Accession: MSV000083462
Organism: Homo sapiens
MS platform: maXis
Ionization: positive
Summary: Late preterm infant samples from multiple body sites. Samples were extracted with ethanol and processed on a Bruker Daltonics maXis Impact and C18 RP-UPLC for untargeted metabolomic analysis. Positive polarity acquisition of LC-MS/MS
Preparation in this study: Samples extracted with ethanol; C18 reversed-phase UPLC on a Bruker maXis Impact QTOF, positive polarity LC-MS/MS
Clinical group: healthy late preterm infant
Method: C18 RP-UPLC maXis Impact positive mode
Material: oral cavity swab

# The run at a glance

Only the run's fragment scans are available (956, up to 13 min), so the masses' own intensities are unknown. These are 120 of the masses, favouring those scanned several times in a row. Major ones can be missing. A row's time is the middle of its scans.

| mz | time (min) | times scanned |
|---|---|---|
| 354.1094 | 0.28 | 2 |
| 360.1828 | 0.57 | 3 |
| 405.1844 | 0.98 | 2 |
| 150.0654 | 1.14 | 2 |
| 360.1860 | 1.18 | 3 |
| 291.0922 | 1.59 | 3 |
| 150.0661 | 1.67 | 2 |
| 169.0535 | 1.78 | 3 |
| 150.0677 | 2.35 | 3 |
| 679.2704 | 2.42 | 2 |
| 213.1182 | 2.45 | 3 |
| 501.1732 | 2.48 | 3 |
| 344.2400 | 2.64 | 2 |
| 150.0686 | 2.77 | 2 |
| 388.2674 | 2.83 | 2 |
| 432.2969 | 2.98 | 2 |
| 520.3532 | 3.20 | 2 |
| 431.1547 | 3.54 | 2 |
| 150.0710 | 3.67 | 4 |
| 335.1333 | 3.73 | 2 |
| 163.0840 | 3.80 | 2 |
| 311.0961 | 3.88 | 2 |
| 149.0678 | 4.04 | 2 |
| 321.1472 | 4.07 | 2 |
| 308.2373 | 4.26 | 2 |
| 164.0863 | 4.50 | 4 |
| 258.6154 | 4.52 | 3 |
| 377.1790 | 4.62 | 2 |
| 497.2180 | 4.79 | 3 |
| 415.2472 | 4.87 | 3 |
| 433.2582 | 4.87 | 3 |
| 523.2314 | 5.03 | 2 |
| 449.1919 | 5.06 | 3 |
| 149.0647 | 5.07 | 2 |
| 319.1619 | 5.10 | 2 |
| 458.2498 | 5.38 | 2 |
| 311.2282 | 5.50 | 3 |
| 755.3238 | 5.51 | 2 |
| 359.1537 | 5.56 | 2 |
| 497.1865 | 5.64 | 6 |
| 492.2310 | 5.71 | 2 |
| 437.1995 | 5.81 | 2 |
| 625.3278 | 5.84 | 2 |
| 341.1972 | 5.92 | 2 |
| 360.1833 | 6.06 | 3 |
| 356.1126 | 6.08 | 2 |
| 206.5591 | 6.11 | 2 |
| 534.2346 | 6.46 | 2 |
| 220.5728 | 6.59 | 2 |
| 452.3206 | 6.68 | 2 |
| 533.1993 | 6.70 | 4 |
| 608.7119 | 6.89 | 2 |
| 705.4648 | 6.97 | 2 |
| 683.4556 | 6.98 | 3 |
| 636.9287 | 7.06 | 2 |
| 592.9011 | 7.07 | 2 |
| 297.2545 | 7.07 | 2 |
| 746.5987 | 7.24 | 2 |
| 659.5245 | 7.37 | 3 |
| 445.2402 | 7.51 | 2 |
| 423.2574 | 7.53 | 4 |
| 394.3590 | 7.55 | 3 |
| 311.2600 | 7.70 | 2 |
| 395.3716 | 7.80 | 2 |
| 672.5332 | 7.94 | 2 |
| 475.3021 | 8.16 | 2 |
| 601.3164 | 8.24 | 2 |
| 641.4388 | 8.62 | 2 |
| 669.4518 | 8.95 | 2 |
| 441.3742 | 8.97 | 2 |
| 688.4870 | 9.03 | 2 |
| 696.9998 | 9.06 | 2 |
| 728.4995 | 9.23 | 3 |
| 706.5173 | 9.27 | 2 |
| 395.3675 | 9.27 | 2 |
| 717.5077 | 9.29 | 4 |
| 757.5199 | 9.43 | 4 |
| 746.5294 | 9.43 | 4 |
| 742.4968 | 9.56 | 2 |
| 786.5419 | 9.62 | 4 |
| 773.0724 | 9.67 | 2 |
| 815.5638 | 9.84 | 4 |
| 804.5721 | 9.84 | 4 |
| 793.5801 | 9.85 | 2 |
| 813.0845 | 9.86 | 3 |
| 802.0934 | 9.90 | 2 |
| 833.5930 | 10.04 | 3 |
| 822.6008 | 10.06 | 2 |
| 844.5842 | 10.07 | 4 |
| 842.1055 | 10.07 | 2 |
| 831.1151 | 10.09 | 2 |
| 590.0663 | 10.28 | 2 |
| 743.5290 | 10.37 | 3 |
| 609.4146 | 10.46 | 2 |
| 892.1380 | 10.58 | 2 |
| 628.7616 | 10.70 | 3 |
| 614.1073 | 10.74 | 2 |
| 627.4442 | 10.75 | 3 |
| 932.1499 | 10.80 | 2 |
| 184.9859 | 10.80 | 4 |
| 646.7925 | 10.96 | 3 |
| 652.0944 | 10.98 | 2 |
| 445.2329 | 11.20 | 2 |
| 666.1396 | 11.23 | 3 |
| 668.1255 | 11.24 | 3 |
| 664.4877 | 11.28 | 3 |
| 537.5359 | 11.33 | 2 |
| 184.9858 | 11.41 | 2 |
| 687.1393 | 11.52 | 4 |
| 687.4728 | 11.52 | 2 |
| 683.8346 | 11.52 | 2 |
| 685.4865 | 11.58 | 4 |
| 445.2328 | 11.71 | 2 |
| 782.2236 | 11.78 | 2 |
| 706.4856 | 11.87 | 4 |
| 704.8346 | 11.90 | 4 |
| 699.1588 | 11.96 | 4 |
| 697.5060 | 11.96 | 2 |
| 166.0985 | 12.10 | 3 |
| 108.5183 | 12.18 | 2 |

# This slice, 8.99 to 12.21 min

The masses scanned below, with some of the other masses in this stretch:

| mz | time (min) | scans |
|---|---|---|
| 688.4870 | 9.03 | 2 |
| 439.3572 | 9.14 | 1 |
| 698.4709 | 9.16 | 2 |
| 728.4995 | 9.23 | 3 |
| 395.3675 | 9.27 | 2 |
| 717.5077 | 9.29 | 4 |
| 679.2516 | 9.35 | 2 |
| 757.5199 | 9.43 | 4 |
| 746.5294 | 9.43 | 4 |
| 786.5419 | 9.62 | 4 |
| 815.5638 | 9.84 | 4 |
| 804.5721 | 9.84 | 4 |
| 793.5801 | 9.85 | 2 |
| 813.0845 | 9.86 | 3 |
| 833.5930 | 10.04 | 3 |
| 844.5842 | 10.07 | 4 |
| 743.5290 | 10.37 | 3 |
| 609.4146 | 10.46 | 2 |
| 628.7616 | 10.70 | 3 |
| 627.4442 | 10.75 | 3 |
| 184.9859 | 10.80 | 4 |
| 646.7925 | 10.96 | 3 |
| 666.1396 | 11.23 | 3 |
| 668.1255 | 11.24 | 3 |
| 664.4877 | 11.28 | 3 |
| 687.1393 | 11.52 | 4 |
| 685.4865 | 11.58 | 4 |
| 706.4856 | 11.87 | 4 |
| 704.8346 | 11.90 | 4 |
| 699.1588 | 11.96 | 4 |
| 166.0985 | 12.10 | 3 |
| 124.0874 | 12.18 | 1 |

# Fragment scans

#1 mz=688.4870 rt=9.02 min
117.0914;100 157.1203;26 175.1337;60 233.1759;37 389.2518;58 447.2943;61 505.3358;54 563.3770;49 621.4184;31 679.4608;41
No confident match or formula.

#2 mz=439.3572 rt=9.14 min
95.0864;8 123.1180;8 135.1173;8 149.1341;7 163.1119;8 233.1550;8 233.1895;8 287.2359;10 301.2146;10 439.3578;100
Composition C30H47O2+; not identified further.
Fragment ions:
95.0864: C7H11+
123.1180: C9H15+
135.1173: C10H15+
149.1341: C11H17+
163.1119: C11H15O+
233.1550: C15H21O2+
233.1895: C16H25O+
287.2359: C20H31O+ (C10H16O lost)
301.2146: C20H29O2+ (C10H18 lost)
439.3578: C30H47O2+ (precursor)

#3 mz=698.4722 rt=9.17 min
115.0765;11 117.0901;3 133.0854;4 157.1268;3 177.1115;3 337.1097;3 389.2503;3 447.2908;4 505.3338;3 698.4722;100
C38H69NO8P+; most likely C38H68NO8P as [M+H]+. No structure assigned. A better scan would help confirm this.
Fragment ions:
115.0765: C6H11O2+
117.0901: C6H13O2+
505.3338: C26H50O7P+ (C12H19NO lost)
698.4722: C38H69NO8P+ (precursor)

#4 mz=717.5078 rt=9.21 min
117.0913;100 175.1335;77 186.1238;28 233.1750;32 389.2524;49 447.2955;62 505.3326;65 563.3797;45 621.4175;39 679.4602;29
Tentative formulas, best first: C46H69O6+ 0.17.

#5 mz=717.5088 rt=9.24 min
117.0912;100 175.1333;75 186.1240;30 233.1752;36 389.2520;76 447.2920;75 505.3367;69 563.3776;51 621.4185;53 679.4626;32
Tentative formulas, best first: C46H69O6+ 0.19.

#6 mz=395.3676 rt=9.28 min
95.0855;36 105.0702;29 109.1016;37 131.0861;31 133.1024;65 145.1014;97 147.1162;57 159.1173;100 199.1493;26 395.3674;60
Ion formula probably C29H47+. Class: Steroids and steroid derivatives.
Fragment ions:
95.0855: C7H11+
105.0702: C8H9+
109.1016: C8H13+
131.0861: C10H11+
133.1024: C10H13+
145.1014: C11H13+
147.1162: C11H15+
159.1173: C12H15+
199.1493: C15H19+ (C14H28 lost)
395.3674: C29H47+ (precursor)
Ranked candidates:
Ikshusterol, CCC(CCC(C)C1CCC2C3C(O)C=C4CC(O)CCC4(C)C3CCC12C)C(C)C as [M+H-2H2O]+: 0.19
Stigmast-4-ene-3,6-diol, CCC(CCC(C)C1CCC2C3CC(O)C4=CC(O)CCC4(C)C3CCC12C)C(C)C as [M+H-2H2O]+: 0.04
CCC(CCC(C)C1CCC2C3C=CC4=CC=CCC4(C)C3CCC12C)C(C)C as [M+H]+: 0.04
none of these: 0.73

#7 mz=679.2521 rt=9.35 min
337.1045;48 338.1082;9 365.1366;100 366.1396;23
Tentative formulas, best first: C40H39O10+ 0.11.

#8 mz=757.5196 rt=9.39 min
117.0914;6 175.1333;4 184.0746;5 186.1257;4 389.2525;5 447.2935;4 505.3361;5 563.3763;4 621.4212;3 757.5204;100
Ion formula probably C42H75N2NaO6P+. This ion alone may not settle the call.
Fragment ions:
117.0914: C6H13O2+
175.1333: C9H19O3+
186.1257: C11H17NNa+
447.2935: C20H45N2NaO5P+
757.5204: C42H75N2NaO6P+ (precursor)

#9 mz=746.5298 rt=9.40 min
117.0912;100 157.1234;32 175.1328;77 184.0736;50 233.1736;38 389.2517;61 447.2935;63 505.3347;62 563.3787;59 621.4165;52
No annotation.

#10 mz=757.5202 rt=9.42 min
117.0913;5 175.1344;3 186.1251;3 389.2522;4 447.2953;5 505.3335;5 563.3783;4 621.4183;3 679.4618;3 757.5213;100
Ion formula probably C42H75N2NaO6P+. This ion alone may not settle the call.
Fragment ions:
117.0913: C6H13O2+
186.1251: C11H17NNa+
757.5213: C42H75N2NaO6P+ (precursor)

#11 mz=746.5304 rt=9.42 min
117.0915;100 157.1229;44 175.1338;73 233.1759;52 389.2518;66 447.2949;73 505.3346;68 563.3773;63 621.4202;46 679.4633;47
Tentative formulas, best first: C40H77NO9P+ 0.24.

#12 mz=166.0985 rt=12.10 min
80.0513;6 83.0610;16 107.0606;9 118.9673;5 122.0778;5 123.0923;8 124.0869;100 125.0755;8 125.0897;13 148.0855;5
C8H12N3O+; most likely C8H11N3O as [M+H]+. No structure assigned. Class: Organonitrogen compounds.
Fragment ions:
80.0513: C5H6N+ (C3H6N2O lost)
83.0610: C4H7N2+ (C4H5NO lost)
107.0606: C6H7N2+ (C2H5NO lost)
123.0923: C7H11N2+ (HNCO lost)
124.0869: C6H10N3+ (C2H2O lost)
148.0855: C8H10N3+ (H2O lost)
Ranked candidates for C8H11N3O [M+H]+:
N-(4,6-dimethylpyrimidin-2-yl)acetamide, CC(=O)Nc1nc(C)cc(C)n1: 0.05
N-(2,5-dimethylpyrimidin-4-yl)acetamide, CC(=O)Nc1nc(C)ncc1C (in silico): 0.05
none of these: 0.90

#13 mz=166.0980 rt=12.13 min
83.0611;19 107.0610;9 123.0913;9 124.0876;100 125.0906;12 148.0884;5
C8H12N3O+; most likely C8H11N3O as [M+H]+. No structure assigned. Class: Organonitrogen compounds.
Fragment ions:
83.0611: C4H7N2+ (C4H5NO lost)
107.0610: C6H7N2+ (C2H5NO lost)
123.0913: C7H11N2+ (HNCO lost)
124.0876: C6H10N3+ (C2H2O lost)
148.0884: C8H10N3+ (H2O lost)
Ranked candidates for C8H11N3O [M+H]+:
N-(4,6-dimethylpyrimidin-2-yl)acetamide, CC(=O)Nc1nc(C)cc(C)n1: 0.05
N-(2,5-dimethylpyrimidin-4-yl)acetamide, CC(=O)Nc1nc(C)ncc1C (in silico): 0.05
none of these: 0.90

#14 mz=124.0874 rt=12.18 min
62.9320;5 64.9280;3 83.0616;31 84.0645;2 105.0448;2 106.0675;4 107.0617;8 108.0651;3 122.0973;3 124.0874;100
Composition C6H10N3+; not identified further.
Fragment ions:
83.0616: C4H7N2+ (C2H3N lost)
107.0617: C6H7N2+ (NH3 lost)
124.0874: C6H10N3+ (precursor)

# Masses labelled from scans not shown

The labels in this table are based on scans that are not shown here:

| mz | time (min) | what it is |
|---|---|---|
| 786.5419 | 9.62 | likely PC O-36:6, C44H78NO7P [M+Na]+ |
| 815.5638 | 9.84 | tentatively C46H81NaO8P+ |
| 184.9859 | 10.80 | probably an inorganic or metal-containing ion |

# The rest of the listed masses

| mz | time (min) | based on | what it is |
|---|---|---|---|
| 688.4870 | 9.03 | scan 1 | unknown |
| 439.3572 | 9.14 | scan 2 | C30H47O2+ |
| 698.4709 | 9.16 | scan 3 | probably C38H68NO8P [M+H]+ |
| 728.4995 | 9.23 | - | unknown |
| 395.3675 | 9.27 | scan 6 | tentatively C29H47+ |
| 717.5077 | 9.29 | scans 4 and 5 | unknown |
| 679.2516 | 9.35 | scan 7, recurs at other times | unknown (perhaps background, or a peak's tail) |
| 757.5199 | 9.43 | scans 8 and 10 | tentatively C42H75N2NaO6P+ |
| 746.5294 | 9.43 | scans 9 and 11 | unknown |
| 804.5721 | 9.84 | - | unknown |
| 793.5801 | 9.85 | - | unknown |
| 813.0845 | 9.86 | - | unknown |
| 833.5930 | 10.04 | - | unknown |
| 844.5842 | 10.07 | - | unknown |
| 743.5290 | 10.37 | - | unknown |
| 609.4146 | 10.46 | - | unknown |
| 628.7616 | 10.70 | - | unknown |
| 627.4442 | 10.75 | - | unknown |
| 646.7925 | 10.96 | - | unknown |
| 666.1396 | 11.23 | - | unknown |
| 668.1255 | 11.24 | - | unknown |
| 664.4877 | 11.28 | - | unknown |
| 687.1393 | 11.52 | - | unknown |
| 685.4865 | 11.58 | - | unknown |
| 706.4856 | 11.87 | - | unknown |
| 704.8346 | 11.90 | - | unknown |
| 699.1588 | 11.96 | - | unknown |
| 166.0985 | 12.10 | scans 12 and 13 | probably C8H11N3O [M+H]+ |
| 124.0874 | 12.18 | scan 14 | C6H10N3+ |